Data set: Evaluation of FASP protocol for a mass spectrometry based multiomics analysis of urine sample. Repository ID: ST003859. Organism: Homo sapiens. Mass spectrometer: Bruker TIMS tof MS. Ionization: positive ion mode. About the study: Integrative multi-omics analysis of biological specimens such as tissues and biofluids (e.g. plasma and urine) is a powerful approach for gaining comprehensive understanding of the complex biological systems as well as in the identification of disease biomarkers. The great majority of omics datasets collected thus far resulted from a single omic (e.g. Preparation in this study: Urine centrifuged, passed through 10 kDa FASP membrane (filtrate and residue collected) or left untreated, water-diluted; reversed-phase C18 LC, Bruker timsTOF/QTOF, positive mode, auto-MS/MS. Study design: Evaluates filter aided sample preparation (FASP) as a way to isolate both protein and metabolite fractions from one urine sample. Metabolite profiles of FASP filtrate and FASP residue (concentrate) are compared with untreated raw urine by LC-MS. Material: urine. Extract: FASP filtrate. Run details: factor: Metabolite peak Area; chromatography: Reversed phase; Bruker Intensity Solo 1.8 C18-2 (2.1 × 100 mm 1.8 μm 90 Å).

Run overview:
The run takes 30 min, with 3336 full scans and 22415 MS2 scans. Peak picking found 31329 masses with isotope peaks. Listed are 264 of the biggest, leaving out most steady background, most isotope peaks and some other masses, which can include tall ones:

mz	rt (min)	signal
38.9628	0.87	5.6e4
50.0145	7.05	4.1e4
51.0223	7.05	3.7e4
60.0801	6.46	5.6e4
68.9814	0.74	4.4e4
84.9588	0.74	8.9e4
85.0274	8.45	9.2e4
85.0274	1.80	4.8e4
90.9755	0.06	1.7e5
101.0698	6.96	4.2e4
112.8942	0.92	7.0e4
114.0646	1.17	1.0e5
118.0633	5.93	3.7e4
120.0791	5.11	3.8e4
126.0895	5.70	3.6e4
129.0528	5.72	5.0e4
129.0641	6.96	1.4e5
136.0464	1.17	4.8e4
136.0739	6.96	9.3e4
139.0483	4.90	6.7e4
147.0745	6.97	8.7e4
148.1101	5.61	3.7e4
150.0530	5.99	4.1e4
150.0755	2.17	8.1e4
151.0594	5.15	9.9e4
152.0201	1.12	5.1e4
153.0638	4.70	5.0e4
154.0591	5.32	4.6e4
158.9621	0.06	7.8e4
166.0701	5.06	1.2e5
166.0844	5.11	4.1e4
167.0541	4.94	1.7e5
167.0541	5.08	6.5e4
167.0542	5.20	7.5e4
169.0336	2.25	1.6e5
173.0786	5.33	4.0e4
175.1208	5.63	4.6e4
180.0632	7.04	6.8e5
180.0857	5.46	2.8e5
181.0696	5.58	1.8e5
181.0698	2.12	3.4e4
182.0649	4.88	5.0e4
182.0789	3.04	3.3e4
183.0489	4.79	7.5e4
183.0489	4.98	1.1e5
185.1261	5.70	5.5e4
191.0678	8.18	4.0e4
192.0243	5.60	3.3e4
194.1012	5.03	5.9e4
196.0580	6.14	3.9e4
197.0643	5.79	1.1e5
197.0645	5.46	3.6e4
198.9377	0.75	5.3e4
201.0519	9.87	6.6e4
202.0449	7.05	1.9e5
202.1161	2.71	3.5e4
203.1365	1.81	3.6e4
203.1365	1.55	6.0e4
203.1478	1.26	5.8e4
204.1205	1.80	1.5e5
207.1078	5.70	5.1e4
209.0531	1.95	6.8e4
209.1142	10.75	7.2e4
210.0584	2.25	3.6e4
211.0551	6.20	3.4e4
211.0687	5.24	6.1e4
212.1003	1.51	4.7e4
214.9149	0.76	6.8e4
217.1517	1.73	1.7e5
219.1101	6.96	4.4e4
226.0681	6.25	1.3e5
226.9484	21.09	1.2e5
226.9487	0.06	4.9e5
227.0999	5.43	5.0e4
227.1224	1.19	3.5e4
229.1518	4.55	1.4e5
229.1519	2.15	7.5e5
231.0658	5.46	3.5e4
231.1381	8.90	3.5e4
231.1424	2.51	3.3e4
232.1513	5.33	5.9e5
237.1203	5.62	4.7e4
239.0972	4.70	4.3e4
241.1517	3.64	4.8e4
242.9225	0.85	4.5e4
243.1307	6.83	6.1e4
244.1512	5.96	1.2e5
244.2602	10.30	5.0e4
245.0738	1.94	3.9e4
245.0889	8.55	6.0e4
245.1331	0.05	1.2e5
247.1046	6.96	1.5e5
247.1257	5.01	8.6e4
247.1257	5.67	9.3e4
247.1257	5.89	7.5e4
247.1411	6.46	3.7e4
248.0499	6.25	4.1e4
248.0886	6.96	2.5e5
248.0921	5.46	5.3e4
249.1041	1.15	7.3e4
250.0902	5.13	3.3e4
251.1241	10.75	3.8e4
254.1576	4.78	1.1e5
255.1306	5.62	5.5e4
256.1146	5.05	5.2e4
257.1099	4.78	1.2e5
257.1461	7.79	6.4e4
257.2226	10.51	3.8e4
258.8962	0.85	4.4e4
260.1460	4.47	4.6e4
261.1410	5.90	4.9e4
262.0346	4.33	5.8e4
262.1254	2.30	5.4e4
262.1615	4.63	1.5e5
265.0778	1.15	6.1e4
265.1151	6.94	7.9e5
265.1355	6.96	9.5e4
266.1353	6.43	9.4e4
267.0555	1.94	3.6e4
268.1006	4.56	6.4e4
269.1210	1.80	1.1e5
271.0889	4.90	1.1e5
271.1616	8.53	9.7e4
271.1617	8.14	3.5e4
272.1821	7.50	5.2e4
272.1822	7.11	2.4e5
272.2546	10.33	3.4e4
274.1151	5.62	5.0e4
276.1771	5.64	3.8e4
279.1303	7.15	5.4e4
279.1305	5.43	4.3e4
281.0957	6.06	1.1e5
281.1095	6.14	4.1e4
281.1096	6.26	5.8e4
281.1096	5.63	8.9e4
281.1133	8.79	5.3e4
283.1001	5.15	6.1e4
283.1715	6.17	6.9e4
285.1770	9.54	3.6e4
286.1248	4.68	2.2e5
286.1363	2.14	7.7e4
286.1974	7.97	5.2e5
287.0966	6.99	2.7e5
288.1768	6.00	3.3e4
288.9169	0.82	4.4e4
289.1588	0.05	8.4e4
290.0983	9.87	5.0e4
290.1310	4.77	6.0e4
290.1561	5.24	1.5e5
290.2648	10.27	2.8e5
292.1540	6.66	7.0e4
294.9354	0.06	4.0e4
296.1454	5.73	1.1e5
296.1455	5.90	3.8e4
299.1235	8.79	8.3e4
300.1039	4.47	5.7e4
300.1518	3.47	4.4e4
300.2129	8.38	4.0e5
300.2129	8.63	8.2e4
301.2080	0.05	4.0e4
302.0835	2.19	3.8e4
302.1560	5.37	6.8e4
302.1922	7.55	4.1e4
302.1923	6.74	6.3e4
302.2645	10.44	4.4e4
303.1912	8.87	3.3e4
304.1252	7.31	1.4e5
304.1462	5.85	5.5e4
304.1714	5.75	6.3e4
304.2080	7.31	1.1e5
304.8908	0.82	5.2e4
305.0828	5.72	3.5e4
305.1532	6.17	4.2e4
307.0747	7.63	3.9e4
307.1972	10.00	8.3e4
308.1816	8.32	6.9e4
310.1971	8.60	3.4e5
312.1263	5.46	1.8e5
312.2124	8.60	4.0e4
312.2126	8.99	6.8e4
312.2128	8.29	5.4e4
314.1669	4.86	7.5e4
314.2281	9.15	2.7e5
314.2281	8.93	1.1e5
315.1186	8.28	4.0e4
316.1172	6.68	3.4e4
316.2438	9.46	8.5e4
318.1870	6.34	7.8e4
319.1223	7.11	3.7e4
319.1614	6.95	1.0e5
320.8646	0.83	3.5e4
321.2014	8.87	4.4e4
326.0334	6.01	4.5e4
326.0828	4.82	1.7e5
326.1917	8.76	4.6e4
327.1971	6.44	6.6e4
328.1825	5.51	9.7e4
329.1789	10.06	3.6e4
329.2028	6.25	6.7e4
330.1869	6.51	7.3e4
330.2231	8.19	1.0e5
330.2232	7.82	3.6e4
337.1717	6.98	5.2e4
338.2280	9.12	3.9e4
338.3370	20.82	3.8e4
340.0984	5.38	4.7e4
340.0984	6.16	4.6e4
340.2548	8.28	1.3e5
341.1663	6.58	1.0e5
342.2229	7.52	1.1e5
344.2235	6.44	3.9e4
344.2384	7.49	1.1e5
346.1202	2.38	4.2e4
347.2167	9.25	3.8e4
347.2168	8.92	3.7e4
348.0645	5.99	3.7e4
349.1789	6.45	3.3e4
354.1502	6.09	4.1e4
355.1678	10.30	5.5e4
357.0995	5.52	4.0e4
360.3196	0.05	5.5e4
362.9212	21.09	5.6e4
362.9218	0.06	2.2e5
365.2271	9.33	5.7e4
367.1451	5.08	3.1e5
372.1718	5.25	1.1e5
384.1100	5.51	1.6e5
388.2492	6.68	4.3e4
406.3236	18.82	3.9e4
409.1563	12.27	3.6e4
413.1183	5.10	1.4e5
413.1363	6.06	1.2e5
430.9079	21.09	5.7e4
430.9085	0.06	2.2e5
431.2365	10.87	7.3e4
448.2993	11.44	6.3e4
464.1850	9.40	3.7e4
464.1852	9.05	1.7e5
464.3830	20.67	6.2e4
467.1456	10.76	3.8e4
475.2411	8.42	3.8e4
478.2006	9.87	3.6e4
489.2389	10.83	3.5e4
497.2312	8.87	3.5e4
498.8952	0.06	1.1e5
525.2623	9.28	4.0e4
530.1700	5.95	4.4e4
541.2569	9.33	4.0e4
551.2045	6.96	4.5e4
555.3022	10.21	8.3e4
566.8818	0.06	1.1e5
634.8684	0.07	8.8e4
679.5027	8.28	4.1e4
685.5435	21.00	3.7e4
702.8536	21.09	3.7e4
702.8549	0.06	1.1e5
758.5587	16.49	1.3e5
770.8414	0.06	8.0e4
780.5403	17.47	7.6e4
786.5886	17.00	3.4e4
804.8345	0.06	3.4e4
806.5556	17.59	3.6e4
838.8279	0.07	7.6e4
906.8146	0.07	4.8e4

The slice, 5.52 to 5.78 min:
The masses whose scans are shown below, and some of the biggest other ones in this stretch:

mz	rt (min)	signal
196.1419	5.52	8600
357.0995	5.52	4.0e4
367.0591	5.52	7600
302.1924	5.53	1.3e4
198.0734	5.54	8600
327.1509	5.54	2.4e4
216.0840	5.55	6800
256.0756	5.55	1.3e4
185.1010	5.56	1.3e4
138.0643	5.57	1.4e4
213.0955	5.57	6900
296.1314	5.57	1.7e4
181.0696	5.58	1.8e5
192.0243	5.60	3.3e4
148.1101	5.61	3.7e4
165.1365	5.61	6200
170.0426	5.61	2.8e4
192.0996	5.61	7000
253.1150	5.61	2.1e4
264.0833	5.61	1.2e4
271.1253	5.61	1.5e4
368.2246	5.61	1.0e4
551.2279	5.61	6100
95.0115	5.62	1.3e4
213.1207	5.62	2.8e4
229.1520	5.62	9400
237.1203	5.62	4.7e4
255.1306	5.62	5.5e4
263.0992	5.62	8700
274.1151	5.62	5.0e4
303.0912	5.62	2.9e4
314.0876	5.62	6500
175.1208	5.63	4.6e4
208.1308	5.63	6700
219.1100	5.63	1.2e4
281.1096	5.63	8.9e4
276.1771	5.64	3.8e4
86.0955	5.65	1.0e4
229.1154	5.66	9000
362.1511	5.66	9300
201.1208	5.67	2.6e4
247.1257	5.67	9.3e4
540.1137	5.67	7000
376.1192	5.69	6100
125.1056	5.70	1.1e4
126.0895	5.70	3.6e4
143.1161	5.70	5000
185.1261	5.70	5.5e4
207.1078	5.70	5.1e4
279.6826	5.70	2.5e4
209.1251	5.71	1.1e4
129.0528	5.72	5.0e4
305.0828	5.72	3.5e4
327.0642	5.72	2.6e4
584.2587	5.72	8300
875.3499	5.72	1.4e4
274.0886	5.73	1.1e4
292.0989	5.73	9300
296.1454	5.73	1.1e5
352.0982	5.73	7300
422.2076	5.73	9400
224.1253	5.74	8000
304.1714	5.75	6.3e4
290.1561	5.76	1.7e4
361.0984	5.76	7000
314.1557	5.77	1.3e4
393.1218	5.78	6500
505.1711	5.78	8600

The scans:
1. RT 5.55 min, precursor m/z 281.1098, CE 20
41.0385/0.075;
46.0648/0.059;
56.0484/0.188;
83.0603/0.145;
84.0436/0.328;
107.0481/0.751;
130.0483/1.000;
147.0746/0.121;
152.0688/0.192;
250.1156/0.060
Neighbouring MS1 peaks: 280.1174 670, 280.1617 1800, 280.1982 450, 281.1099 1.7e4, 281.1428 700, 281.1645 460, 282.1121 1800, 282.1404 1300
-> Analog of Phenylacetylglutamine (NC(=O)CCC(NC(=O)Cc1ccccc1)C(=O)O); mass difference +15.9949, +O. 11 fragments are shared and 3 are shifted. Likely C13H16N2O5, observed as [M+H]+. The link is tentative.
Peaks:
  41.0385 C3H5+
  56.0484 C3H6N+
  83.0603 C4H7N2+ loss of C9H10O5
  84.0436 C4H6NO+ loss of C9H11NO4
  107.0481 C7H7O+ loss of C6H10N2O4
  130.0483 C5H8NO3+ loss of C8H9NO2
  147.0746 C5H11N2O3+ loss of C8H6O2
  152.0688 C8H10NO2+ loss of C5H7NO3

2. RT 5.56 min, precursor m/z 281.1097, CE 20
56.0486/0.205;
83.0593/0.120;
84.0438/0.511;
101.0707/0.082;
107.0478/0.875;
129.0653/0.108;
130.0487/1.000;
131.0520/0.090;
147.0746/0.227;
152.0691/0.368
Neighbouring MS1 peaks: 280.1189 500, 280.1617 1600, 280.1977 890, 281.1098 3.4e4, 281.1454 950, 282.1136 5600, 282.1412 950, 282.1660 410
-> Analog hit: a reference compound | NC(=O)CCC(NC(=O)CCc1ccccc1)C(=O)O | [M+H]+ | delta +1.9793 | +O -CH2. 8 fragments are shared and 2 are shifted. So [M+H]+ of C13H16N2O5. Treat the relationship as a lead only.
Peaks:
  83.0593 C4H7N2+ loss of C9H10O5
  84.0438 C4H6NO+ loss of C9H11NO4
  101.0707 C4H9N2O+ loss of C9H8O4
  107.0478 C7H7O+ loss of C6H10N2O4
  129.0653 C5H9N2O2+ loss of C8H8O3
  130.0487 C5H8NO3+ loss of C8H9NO2
  147.0746 C5H11N2O3+ loss of C8H6O2
  152.0691 C8H10NO2+ loss of C5H7NO3

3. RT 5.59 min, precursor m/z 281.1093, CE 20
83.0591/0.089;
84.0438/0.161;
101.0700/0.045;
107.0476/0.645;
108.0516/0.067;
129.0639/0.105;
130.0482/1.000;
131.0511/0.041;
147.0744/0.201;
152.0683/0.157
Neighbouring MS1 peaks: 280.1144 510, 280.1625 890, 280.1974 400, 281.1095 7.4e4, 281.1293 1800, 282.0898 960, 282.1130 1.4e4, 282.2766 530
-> C13H17N2O5+; most likely C13H16N2O5 as [M+H]+. No structure assigned. Confidence 1.00.
Ranked candidates for C13H16N2O5 [M+H]+:
  NC(=O)CCC(NC(=O)Cc1ccc(O)cc1)C(=O)O (in silico) 21%
  3-hydroxyphenylacetoylglutamine, NC(=O)CCC(NC(=O)Cc1cccc(O)c1)C(=O)O 8%
  something else 71%
Peaks:
  83.0591 C4H7N2+ loss of C9H10O5
  84.0438 C4H6NO+ loss of C9H11NO4
  101.0700 C4H9N2O+ loss of C9H8O4
  107.0476 C7H7O+ loss of C6H10N2O4
  129.0639 C5H9N2O2+ loss of C8H8O3
  130.0482 C5H8NO3+ loss of C8H9NO2
  147.0744 C5H11N2O3+ loss of C8H6O2
  152.0683 C8H10NO2+ loss of C5H7NO3

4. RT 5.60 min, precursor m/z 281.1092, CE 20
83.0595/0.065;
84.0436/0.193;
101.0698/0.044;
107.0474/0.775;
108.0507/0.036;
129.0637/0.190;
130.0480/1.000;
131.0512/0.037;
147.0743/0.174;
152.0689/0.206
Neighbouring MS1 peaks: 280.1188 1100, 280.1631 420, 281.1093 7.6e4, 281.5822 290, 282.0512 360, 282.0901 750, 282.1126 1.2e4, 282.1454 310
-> C13H17N2O5+; most likely C13H16N2O5 as [M+H]+. No structure assigned. Confidence 1.00.
Ranked candidates for C13H16N2O5 [M+H]+:
  NC(=O)CCC(NC(=O)Cc1ccc(O)cc1)C(=O)O (in silico) 21%
  3-hydroxyphenylacetoylglutamine, NC(=O)CCC(NC(=O)Cc1cccc(O)c1)C(=O)O 8%
  something else 71%
Peaks:
  83.0595 C4H7N2+ loss of C9H10O5
  84.0436 C4H6NO+ loss of C9H11NO4
  101.0698 C4H9N2O+ loss of C9H8O4
  107.0474 C7H7O+ loss of C6H10N2O4
  129.0637 C5H9N2O2+ loss of C8H8O3
  130.0480 C5H8NO3+ loss of C8H9NO2
  147.0743 C5H11N2O3+ loss of C8H6O2
  152.0689 C8H10NO2+ loss of C5H7NO3

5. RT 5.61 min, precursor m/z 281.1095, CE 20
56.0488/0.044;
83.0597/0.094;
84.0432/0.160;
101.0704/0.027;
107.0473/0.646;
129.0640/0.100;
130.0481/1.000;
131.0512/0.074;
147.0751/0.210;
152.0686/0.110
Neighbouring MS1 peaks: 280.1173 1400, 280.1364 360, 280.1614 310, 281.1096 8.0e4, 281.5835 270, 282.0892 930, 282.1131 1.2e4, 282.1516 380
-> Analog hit: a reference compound | NC(=O)CCC(NC(=O)CCc1ccccc1)C(=O)O | [M+H]+ | delta +1.9793 | +O -CH2. (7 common, 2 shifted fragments) Ion C13H17N2O5+, neutral C13H16N2O5.
Peaks:
  83.0597 C4H7N2+ loss of C9H10O5
  84.0432 C4H6NO+ loss of C9H11NO4
  101.0704 C4H9N2O+ loss of C9H8O4
  107.0473 C7H7O+ loss of C6H10N2O4
  129.0640 C5H9N2O2+ loss of C8H8O3
  130.0481 C5H8NO3+ loss of C8H9NO2
  147.0751 C5H11N2O3+ loss of C8H6O2
  152.0686 C8H10NO2+ loss of C5H7NO3

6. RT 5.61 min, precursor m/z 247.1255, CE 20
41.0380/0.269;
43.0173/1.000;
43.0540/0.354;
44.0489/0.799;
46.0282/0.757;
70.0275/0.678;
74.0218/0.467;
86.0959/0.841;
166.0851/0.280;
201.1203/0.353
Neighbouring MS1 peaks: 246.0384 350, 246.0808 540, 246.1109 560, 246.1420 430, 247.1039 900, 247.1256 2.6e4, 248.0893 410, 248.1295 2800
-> C10H19N2O5+; most likely C10H18N2O5 as [M+H]+. No structure assigned. Confidence 0.97.
Ranked candidates for C10H18N2O5 [M+H]+:
  beta-Aspartylleucine, CC(C)CC(NC(=O)CC(N)C(=O)O)C(=O)O 35%
  something else 65%
Peaks:
  41.0380 C3H5+
  43.0173 C2H3O+
  43.0540 C3H7+
  44.0489 C2H6N+
  46.0282 CH4NO+
  70.0275 C3H4NO+ loss of C7H15NO4
  74.0218 C2H4NO2+ loss of C8H15NO3
  86.0959 C5H12N+ loss of C5H7NO5
  166.0851 C9H12NO2+
  201.1203 C9H17N2O3+ loss of CH2O2

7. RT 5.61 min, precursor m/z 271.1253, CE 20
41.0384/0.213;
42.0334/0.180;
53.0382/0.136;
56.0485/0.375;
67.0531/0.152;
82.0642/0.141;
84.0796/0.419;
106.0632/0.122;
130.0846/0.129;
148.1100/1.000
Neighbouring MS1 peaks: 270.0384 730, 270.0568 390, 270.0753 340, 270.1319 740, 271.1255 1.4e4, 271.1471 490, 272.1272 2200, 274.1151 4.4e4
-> Best ion formula, uncertain: C12H19N2O5+. Another ion of the same compound would help confirm this. Confidence 0.71.
Peaks:
  41.0384 C3H5+
  42.0334 C2H4N+
  53.0382 C4H5+
  56.0485 C3H6N+
  67.0531 C5H7+
  82.0642 C5H8N+ loss of C7H11NO5
  84.0796 C5H10N+ loss of C7H9NO5
  106.0632 C7H8N+ loss of C5H11NO5
  130.0846 C6H12NO2+ loss of C6H7NO3
  148.1100 C10H14N+ loss of C2H5NO5

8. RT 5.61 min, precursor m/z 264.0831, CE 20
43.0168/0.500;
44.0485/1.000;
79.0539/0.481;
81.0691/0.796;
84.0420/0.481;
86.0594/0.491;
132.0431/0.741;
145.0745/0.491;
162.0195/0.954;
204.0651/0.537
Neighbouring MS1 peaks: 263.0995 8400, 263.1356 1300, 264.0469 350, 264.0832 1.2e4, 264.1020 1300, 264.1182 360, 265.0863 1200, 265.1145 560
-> The ion is C13H14NO5+. Another ion of the same compound would help confirm this. Confidence 0.91.
Peaks:
  43.0168 C2H3O+
  44.0485 C2H6N+
  79.0539 C6H7+ loss of C7H7NO5
  81.0691 C6H9+ loss of C7H5NO5
  86.0594 C4H8NO+ loss of C9H6O4
  132.0431 C8H6NO+ loss of C5H8O4
  204.0651 C11H10NO3+ loss of C2H4O2

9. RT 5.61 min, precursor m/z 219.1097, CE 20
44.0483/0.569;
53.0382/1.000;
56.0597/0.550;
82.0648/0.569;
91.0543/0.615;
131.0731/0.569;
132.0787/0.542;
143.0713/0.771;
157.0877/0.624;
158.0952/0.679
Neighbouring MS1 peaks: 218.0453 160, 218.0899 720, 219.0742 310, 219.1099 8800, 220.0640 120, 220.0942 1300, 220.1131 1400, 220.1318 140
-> The ion is C12H15N2O2+. This scan alone may not settle the call. Confidence 0.94.
Ranked candidates for C12H14N2O2 [M+H]+:
  1-Methyltryptophan, Cn1cc(CC(N)C(=O)O)c2ccccc21 8%
  5-Methyl-DL-tryptophan, Cc1ccc2[nH]cc(CC(N)C(=O)O)c2c1 3%
  2-amino-3-(3-indolyl)butanoic acid, CC(c1c[nH]c2ccccc12)C(N)C(=O)O 3%
  beta-homotryptophan-HCl, NC(CC(=O)O)Cc1c[nH]c2ccccc12 3%
  something else 83%
Peaks:
  44.0483 C2H6N+ loss of C10H9NO2
  53.0382 C4H5+ loss of C8H10N2O2
  82.0648 C5H8N+ loss of C7H7NO2
  91.0543 C7H7+ loss of C5H8N2O2
  132.0787 C9H10N+ loss of C3H5NO2
  158.0952 C11H12N+ loss of CH3NO2

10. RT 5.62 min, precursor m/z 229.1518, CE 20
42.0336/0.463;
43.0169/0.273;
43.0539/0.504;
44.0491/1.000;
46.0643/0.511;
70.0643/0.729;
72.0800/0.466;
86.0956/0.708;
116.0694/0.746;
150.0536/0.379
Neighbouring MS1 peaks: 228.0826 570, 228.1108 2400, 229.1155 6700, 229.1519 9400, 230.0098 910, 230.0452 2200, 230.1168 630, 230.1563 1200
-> The ion is C11H21N2O3+. Confidence 0.96. Likely class: Carboxylic acids and derivatives. This scan alone may not settle the call.
Ranked candidates for C11H20N2O3 [M+H]+:
  Leucylproline, CC(C)CC(N)C(=O)N1CCCC1C(=O)O 16%
  CC=C(NC(=O)C(N)CC(C)C)C(=O)OC (in silico) 4%
  something else 80%
Peaks:
  42.0336 C2H4N+ loss of C9H17NO3
  43.0169 C2H3O+ loss of C9H18N2O2
  43.0539 C3H7+ loss of C8H14N2O3
  44.0491 C2H6N+ loss of C9H15NO3
  46.0643 C2H8N+ loss of C9H13NO3
  70.0643 C4H8N+ loss of C7H13NO3
  72.0800 C4H10N+ loss of C7H11NO3
  86.0956 C5H12N+ loss of C6H9NO3
  116.0694 C5H10NO2+ loss of C6H11NO

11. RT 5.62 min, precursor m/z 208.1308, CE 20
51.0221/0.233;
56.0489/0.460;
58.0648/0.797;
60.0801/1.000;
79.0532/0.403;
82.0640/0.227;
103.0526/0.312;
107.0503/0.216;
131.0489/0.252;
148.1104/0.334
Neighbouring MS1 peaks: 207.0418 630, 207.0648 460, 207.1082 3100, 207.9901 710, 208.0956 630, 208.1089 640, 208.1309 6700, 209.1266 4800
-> Best ion formula, uncertain: C12H18NO2+. Confidence 0.63.
Peaks:
  51.0221 C4H3+ loss of C8H15NO2
  56.0489 C3H6N+ loss of C9H12O2
  58.0648 C3H8N+ loss of C9H10O2
  60.0801 C3H10N+ loss of C9H8O2
  79.0532 C6H7+ loss of C6H11NO2
  82.0640 C5H8N+ loss of C7H10O2
  103.0526 C8H7+ loss of C4H11NO2
  107.0503 C7H7O+ loss of C5H11NO
  131.0489 C9H7O+
  148.1104 C10H14N+ loss of C2H4O2

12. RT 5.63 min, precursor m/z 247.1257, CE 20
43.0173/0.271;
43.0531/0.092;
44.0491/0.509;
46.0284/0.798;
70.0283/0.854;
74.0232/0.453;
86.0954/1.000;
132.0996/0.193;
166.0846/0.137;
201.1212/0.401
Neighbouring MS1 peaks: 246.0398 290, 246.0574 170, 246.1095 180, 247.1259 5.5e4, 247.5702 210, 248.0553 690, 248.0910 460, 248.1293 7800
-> C10H19N2O5+; most likely C10H18N2O5 as [M+H]+. No structure assigned. Confidence 0.98.
Ranked candidates for C10H18N2O5 [M+H]+:
  beta-Aspartylleucine, CC(C)CC(NC(=O)CC(N)C(=O)O)C(=O)O 35%
  something else 65%
Peaks:
  43.0173 C2H3O+
  43.0531 C3H7+
  44.0491 C2H6N+
  46.0284 CH4NO+
  70.0283 C3H4NO+ loss of C7H15NO4
  74.0232 C2H4NO2+ loss of C8H15NO3
  86.0954 C5H12N+ loss of C5H7NO5
  132.0996 C6H14NO2+ loss of C4H5NO3
  166.0846 C9H12NO2+
  201.1212 C9H17N2O3+ loss of CH2O2

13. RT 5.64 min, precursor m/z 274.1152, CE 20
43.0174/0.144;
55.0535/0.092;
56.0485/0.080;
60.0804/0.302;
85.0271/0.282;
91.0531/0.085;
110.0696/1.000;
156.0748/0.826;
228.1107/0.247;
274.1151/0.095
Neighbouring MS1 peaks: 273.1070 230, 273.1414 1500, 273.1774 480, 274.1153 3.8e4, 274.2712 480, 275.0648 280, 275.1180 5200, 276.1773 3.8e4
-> Tentatively O=C(Cc1ccccc1)NC(Cc1cnc[nH]1)C(=O)O (C14H15N3O3, [M+H]+). Confidence 0.50. Likely class: Carboxylic acids and derivatives.
Ranked candidates for C14H15N3O3 [M+H]+:
  O=C(Cc1ccccc1)NC(Cc1cnc[nH]1)C(=O)O 50%
  something else 50%
Peaks:
  43.0174 C2H3O+
  55.0535 C4H7+
  56.0485 C3H6N+
  60.0804 C3H10N+
  85.0271 C4H5O2+ loss of C10H11N3O
  91.0531 C7H7+ loss of C7H9N3O3
  110.0696 C5H8N3+ loss of C9H8O3
  156.0748 C6H10N3O2+ loss of C8H6O
  228.1107 C13H14N3O+ loss of CH2O2
  274.1151 precursor

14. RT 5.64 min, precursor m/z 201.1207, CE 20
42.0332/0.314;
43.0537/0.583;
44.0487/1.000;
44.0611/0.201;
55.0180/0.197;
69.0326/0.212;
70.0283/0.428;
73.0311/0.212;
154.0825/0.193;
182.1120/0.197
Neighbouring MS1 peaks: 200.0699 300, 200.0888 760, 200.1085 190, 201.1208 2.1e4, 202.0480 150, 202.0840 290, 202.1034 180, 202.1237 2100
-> Elutes with scan 6, which has this ion among its fragments, so it may be a piece formed before the scan. Without that clue: Best ion formula, uncertain: C9H17N2O3+. This scan alone may not settle the call. Confidence 0.84.
Peaks:
  42.0332 C2H4N+ loss of C7H13NO3
  43.0537 C3H7+ loss of C6H10N2O3
  44.0487 C2H6N+ loss of C7H11NO3
  55.0180 C3H3O+ loss of C6H14N2O2
  69.0326 C4H5O+ loss of C5H12N2O2
  70.0283 C3H4NO+ loss of C6H13NO2

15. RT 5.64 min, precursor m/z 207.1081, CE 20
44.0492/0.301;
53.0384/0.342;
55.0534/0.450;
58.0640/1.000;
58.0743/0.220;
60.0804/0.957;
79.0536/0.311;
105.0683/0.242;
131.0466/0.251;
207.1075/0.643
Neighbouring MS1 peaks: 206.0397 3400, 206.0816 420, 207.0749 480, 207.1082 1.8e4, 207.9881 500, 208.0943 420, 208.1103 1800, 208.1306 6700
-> Tentatively N-[3-(2-oxopyrrolidin-1-yl)propyl]acetamide, CC(=O)NCCCN1CCCC1=O (C9H16N2O2, [M+Na]+). Another ion of the same compound would help confirm this. Confidence 0.58.
Peaks:
  44.0492 C2H6N+ loss of C7H10NNaO2
  53.0384 C4H5+ loss of C5H11N2NaO2
  55.0534 C4H7+ loss of C5H9N2NaO2
  58.0640 C3H8N+ loss of C6H8NNaO2
  60.0804 C3H10N+ loss of C6H6NNaO2
  79.0536 C6H7+ loss of C3H9N2NaO2
  131.0466 C7H8NaO+ loss of C2H8N2O
  207.1075 precursor

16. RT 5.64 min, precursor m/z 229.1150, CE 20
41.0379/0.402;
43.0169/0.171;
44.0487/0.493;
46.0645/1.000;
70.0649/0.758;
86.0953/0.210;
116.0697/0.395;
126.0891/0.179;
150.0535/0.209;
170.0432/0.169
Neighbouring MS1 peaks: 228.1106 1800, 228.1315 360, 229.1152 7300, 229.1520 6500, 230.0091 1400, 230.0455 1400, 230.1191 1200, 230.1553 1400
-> Formula candidates: C10H17N2O4+, score 0.54. If right, neutral C10H16N2O4, [M+H]+. Assuming C10H17N2O4+: fragments: 170.0432 C7H8NO4+, 150.0535 C8H8NO2+, 126.0891 C7H12NO+, 116.0697 C5H10NO2+, 86.0953 C5H12N+, 70.0649 C4H8N+, 46.0645 C2H8N+, 44.0487 C2H6N+, 43.0169 C2H3O+, 41.0379 C3H5+. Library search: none. The spectrum may be mixed.

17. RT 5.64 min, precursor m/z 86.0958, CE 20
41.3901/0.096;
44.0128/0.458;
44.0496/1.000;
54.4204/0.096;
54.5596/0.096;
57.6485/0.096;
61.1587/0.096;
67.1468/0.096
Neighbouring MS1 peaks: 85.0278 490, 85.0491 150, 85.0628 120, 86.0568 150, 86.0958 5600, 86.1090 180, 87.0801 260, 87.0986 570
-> The ion is C5H12N+. This scan alone may not settle the call. Confidence 0.98.
Ranked candidates for C5H11N [M+H]+:
  Piperidine, C1CCNCC1 23%
  3-methylbut-3-en-2-amine, C=C(C)C(C)N 5%
  1-methylpyrrolidine, CN1CCCC1 3%
  something else 69%
Peaks:
  44.0496 C2H6N+ loss of C3H6

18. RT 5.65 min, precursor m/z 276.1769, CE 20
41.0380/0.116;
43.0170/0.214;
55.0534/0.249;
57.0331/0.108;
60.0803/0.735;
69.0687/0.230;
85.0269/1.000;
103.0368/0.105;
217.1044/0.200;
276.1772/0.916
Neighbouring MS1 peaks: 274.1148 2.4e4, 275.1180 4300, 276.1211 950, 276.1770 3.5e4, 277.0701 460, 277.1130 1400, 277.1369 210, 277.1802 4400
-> Likely the lipid CAR 6:0;O (C13H25NO5, [M+H]+). Confidence 0.72.
Peaks:
  41.0380 C3H5+
  43.0170 C2H3O+
  55.0534 C4H7+
  57.0331 C3H5O+
  60.0803 C3H10N+
  69.0687 C5H9+
  85.0269 C4H5O2+ loss of C9H21NO3
  103.0368 C4H7O3+ loss of C9H19NO2
  217.1044 C10H17O5+ loss of C3H9N
  276.1772 precursor

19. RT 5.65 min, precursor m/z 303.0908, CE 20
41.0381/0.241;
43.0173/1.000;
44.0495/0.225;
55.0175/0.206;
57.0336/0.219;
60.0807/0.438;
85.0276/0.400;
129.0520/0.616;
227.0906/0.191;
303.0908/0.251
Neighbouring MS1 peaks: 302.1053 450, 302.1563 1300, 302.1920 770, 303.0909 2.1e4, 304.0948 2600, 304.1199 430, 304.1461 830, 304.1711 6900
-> Elutes with scan 1, and together they fit one molecule, C13H16N2O5, as [M+H]+ there and [M+Na]+ here. That would make the ion C13H16N2NaO5+.
Peaks:
  41.0381 C3H5+
  43.0173 C2H3O+
  44.0495 C2H6N+
  55.0175 C3H3O+
  57.0336 C3H5O+
  60.0807 C3H10N+
  85.0276 C4H5O2+
  129.0520 C4H10NaO3+ loss of C9H6N2O2
  227.0906 C11H15O5+ loss of C2HN2Na
  303.0908 precursor

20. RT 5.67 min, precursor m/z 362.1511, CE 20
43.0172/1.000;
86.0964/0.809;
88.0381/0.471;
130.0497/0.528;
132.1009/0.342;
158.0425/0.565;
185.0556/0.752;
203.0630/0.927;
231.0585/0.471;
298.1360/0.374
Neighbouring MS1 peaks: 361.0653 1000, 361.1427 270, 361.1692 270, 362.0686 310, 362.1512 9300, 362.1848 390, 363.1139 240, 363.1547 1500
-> Best ion formula, uncertain: C14H24N3O8+. This scan alone may not settle the call. Confidence 0.77.
Ranked candidates for C14H23N3O8 [M+H]+:
  Asp-Asp-Leu, CC(C)CC(NC(=O)C(CC(=O)O)NC(=O)C(N)CC(=O)O)C(=O)O 13%
  Asp-Asp-Ile, CCC(C)C(NC(=O)C(CC(=O)O)NC(=O)C(N)CC(=O)O)C(=O)O 12%
  something else 75%
Peaks:
  43.0172 C2H3O+
  86.0964 C5H12N+
  88.0381 C3H6NO2+
  130.0497 C5H8NO3+
  132.1009 C6H14NO2+
  158.0425 C6H8NO4+
  185.0556 C7H9N2O4+ loss of C7H15NO4
  203.0630 C7H11N2O5+ loss of C7H13NO3
  231.0585 C8H11N2O6+ loss of C6H13NO2
  298.1360 C13H20N3O5+ loss of CH2O2 + H2O

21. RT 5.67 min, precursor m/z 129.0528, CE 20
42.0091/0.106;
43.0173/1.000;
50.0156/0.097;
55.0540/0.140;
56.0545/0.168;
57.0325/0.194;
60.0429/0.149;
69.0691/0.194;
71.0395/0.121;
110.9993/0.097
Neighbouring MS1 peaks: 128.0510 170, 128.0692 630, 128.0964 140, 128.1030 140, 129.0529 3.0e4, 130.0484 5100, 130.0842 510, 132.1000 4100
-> Best ion formula, uncertain: C6H9O3+. Confidence 0.63.
Peaks:
  43.0173 C2H3O+ loss of C4H6O2
  55.0540 C4H7+ loss of C2H2O3
  57.0325 C3H5O+ loss of C3H4O2

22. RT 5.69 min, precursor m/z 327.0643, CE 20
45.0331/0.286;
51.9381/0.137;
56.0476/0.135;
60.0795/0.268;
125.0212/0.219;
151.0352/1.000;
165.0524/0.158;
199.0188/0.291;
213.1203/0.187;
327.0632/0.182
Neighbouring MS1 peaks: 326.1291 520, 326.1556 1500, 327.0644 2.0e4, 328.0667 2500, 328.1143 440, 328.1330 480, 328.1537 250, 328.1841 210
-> Mass differences fit C6H8O6 to 151.0352. Low-mass fragments fit 60.0795 C3H10N+, 56.0476 C3H6N+, 45.0331 C2H5O+. No formula scored well. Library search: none.

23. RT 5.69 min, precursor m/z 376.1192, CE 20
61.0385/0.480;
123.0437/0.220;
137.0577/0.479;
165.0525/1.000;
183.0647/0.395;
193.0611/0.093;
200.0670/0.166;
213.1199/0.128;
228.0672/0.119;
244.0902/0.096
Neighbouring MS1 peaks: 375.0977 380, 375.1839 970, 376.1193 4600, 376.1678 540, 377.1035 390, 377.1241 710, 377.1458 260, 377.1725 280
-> No formula scored well. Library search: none.

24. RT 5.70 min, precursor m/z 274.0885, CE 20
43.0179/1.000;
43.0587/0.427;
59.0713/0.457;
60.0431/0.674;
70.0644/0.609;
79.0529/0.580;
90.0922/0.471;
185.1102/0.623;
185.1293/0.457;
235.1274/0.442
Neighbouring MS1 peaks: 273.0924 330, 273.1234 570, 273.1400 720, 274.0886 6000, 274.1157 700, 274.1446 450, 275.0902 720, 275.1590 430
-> Best ion formula, uncertain: C11H16NO7+. This scan alone may not settle the call. Confidence 0.73.
Ranked candidates for C11H17NO8 [M+H-H2O]+:
  5-N-Acetyl-2-deoxy-2,3-didehydro-neuraminic acid, CC(=O)NC1C(O)C=C(C(=O)O)OC1C(O)C(O)CO 31%
  something else 69%
Peaks:
  43.0179 C2H3O+
  60.0431 C2H6NO+
  70.0644 C4H8N+
  79.0529 C6H7+ loss of C5H9NO7
  90.0922 C4H12NO+ loss of C7H4O6

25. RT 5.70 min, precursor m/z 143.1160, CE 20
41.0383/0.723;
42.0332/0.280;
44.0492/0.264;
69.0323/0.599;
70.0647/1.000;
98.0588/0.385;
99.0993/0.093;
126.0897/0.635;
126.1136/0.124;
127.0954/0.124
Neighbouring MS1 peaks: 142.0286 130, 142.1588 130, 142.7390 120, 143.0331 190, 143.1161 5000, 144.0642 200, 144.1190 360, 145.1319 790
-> The ion is C7H15N2O+. Confidence 1.00.
Peaks:
  41.0383 C3H5+ loss of C4H10N2O
  42.0332 C2H4N+ loss of C5H11NO
  44.0492 C2H6N+ loss of C5H9NO
  69.0323 C4H5O+ loss of C3H10N2
  70.0647 C4H8N+ loss of C3H7NO
  98.0588 C5H8NO+ loss of C2H7N
  126.0897 C7H12NO+ loss of NH3

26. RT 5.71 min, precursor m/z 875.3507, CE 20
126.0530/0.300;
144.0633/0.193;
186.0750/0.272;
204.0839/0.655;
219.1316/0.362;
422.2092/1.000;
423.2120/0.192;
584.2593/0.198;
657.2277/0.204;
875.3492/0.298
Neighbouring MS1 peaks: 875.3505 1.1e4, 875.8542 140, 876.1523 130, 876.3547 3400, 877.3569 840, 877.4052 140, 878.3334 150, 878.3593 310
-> Best ion formula, uncertain: C34H59N4O22+. Confidence 0.58.
Peaks:
  186.0750 C8H12NO4+
  219.1316 C9H19N2O4+
  584.2593 C23H42N3O14+
  875.3492 precursor

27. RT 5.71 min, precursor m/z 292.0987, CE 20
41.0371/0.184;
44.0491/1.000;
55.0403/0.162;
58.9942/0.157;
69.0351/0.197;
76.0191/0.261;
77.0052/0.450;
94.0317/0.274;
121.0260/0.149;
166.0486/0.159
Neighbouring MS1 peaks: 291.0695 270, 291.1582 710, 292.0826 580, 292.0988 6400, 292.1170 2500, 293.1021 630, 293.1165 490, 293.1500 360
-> Best ion formula, uncertain: C11H18NO8+. This scan alone may not settle the call. Confidence 0.88.
Ranked candidates:
  5-N-Acetyl-2-deoxy-2,3-didehydro-neuraminic acid, CC(=O)NC1C(O)C=C(C(=O)O)OC1C(O)C(O)CO as [M+H]+ 37%
  N-acetylneuraminate, CC(=O)NC1C(O)CC(O)(C(=O)O)OC1C(O)C(O)CO as [M+H-H2O]+ 8%
  N-acetyl-2,7-anhydro-alpha-neuraminic acid, CC(=O)NC1C(O)CC2(C(=O)O)OC(C(O)CO)C1O2 as [M+H]+ 4%
  CC(=O)NC(C(O)C(O)CO)C1OC(O)(C(=O)O)CC1O as [M+H-H2O]+ 4%
  something else 47%
Peaks:
  41.0371 C3H5+
  44.0491 C2H6N+
  121.0260 C7H5O2+
  166.0486 C8H8NO3+

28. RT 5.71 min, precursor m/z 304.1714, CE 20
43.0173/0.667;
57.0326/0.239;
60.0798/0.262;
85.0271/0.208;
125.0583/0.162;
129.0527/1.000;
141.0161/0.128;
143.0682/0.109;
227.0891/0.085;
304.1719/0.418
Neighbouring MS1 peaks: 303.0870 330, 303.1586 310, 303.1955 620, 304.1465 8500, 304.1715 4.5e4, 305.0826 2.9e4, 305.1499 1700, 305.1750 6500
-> The ion is C14H26NO6+. Confidence 0.99.
Peaks:
  43.0173 C2H3O+
  57.0326 C3H5O+
  60.0798 C3H10N+
  85.0271 C4H5O2+
  125.0583 C7H9O2+ loss of C7H17NO4
  129.0527 C6H9O3+ loss of C8H17NO3
  141.0161 C6H5O4+
  143.0682 C7H11O3+ loss of C7H15NO3
  227.0891 C11H15O5+
  304.1719 precursor

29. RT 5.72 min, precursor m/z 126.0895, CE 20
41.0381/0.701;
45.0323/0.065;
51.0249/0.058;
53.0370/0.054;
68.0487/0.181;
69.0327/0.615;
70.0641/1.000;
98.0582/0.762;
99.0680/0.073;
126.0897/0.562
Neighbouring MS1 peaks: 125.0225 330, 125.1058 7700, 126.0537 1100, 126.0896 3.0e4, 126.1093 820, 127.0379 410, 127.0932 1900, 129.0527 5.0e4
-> The ion is C7H12NO+. Possibly formed in the source. Confidence 0.97.
Peaks:
  41.0381 C3H5+ loss of C4H7NO
  45.0323 C2H5O+ loss of C5H7N
  53.0370 C4H5+ loss of C3H7NO
  68.0487 C4H6N+ loss of C3H6O
  69.0327 C4H5O+ loss of C3H7N
  70.0641 C4H8N+ loss of C3H4O
  98.0582 C5H8NO+ loss of C2H4
  126.0897 precursor

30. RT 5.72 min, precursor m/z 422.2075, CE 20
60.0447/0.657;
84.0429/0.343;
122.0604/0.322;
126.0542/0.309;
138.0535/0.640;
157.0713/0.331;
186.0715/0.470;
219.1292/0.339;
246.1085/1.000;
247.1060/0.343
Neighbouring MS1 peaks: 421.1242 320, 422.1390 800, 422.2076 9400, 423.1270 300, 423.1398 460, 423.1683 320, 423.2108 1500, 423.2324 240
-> Elutes with scan 26, which has this ion among its fragments, so it may be a piece formed before the scan. From this scan alone: Mass differences fit C8H13NO5 to 219.1292. Low-mass fragments fit 60.0447 C2H6NO+. Formula candidates: C21H32N3O4S+, score 0.08. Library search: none.

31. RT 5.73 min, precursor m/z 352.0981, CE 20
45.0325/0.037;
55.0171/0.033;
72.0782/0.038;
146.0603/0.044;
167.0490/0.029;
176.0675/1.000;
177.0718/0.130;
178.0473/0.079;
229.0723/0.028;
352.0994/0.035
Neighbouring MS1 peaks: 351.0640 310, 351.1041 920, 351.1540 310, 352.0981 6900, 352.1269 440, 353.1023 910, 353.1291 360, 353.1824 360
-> Best ion formula, uncertain: C16H18NO8+. This scan alone may not settle the call. Confidence 0.73.
Peaks:
  146.0603 C9H8NO+
  178.0473 C9H8NO3+ loss of C7H10O5
  352.0994 precursor

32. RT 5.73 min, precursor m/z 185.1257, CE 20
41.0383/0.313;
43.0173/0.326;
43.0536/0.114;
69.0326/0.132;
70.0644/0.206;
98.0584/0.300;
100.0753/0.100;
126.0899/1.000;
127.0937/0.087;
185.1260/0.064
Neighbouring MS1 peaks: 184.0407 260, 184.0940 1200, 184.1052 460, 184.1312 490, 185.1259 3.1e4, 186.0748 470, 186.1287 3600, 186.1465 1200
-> Appears at about the same time as scan 15, and together they fit one molecule, C9H16N2O2, as [M+Na]+ there and [M+H]+ here. Tentatively N-[3-(2-oxopyrrolidin-1-yl)propyl]acetamide, CC(=O)NCCCN1CCCC1=O (C9H16N2O2, [M+H]+). Confidence 0.63.
Ranked candidates for C9H16N2O2 [M+H]+:
  N-[3-(2-oxopyrrolidin-1-yl)propyl]acetamide, CC(=O)NCCCN1CCCC1=O 63%
  1-[3-(ethenoxyamino)propyl]pyrrolidin-2-one, C=CONCCCN1CCCC1=O 3%
  something else 34%
Peaks:
  41.0383 C3H5+ loss of C6H12N2O2
  43.0173 C2H3O+ loss of C7H14N2O
  43.0536 C3H7+ loss of C6H10N2O2
  69.0326 C4H5O+ loss of C5H12N2O
  70.0644 C4H8N+ loss of C5H9NO2
  98.0584 C5H8NO+ loss of C4H9NO
  100.0753 C5H10NO+ loss of C4H7NO
  126.0899 C7H12NO+ loss of C2H5NO
  185.1260 precursor

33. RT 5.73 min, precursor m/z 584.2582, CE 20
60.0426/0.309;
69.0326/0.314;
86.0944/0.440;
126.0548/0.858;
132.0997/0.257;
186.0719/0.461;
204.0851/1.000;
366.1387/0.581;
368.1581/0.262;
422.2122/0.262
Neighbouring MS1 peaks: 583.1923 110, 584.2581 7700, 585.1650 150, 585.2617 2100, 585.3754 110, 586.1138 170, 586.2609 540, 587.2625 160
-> Elutes with scan 26, which has this ion among its fragments, so it may be a piece broken off in the ion source. Without that clue: Low-mass fragments fit 86.0944 C5H12N+, 60.0426 C2H6NO+. Possible markers: 86.0944 (leucine or isoleucine immonium). No formula scored well. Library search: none.

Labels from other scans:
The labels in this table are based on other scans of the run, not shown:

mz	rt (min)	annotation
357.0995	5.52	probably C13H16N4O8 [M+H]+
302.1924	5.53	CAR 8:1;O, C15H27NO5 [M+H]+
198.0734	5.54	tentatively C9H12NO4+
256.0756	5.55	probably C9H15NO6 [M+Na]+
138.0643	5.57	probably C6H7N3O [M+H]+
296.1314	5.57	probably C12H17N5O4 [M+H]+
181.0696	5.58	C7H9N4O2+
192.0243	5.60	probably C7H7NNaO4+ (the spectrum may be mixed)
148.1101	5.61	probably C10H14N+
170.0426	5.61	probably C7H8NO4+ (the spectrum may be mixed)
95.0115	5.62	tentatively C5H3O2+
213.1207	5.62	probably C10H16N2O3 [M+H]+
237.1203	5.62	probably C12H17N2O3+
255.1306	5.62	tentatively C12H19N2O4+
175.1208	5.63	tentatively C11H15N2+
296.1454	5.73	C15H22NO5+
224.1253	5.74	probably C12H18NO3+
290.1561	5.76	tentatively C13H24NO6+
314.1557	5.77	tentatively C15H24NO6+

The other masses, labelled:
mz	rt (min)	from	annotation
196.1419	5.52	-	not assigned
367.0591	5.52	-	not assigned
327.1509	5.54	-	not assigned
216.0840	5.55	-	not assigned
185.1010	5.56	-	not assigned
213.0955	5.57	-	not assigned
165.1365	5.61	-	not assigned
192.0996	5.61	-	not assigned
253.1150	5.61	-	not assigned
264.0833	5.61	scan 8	probably C13H14NO5+
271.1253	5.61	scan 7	tentatively C12H19N2O5+
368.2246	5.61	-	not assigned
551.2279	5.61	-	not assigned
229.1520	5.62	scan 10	probably C11H21N2O3+
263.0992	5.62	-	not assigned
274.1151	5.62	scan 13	tentatively O=C(Cc1ccccc1)NC(Cc1cnc[nH]1)C(=O)O, C14H15N3O3 [M+H]+
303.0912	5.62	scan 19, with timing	probably [M+Na]+ of the molecule that gives 281.1096 (C13H16N2O5)
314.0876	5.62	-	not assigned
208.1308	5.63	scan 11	tentatively C12H18NO2+
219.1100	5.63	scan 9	probably C12H15N2O2+
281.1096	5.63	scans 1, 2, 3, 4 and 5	probably C13H16N2O5 [M+H]+
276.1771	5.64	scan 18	likely CAR 6:0;O, C13H25NO5 [M+H]+
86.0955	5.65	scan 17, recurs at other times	probably C5H12N+ (perhaps background, or a peak's tail)
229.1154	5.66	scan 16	not assigned
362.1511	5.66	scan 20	tentatively C14H24N3O8+
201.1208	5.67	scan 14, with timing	C9H17N2O3+, probably an in-source fragment of the molecule that gives 247.1257 (C10H18N2O5)
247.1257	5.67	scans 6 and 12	probably C10H18N2O5 [M+H]+
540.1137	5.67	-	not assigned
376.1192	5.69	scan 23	not assigned
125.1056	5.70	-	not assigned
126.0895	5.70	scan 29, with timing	C7H12NO+, probably an in-source fragment of the molecule that gives 185.1261 (tentatively N-[3-(2-oxopyrrolidin-1-yl)propyl]acetamide)
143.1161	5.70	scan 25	C7H15N2O+
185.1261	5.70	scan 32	tentatively N-[3-(2-oxopyrrolidin-1-yl)propyl]acetamide, C9H16N2O2 [M+H]+
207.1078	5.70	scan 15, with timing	probably [M+Na]+ of the molecule that gives 185.1261 (tentatively N-[3-(2-oxopyrrolidin-1-yl)propyl]acetamide)
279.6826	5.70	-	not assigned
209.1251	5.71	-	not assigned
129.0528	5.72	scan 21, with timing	C6H9O3+, probably an in-source fragment of the molecule that gives 304.1714 (C14H26NO6+)
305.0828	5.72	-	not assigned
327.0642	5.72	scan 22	not assigned
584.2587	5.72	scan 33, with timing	probably an in-source fragment of the molecule that gives 875.3499 (tentatively C34H59N4O22+)
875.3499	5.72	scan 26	tentatively C34H59N4O22+
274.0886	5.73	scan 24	tentatively C11H16NO7+
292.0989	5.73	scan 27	tentatively C11H18NO8+
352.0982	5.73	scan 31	tentatively C16H18NO8+
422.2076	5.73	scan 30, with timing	probably an in-source fragment of the molecule that gives 875.3499 (tentatively C34H59N4O22+)
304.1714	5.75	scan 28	C14H26NO6+
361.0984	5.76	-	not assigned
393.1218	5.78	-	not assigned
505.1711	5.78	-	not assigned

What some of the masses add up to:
- At 5.63 min, 2 masses probably come from one molecule, C13H16N2O5: 281.1096 [M+H]+ and 303.0912 [M+Na]+.
- At 5.67 min, 2 masses probably come from one molecule, C10H18N2O5: 247.1257 [M+H]+ and 201.1208 fragment.
- At 5.70 min, 3 masses probably come from one molecule, tentatively N-[3-(2-oxopyrrolidin-1-yl)propyl]acetamide (C9H16N2O2): 185.1261 [M+H]+, 207.1078 [M+Na]+ and 126.0895 fragment.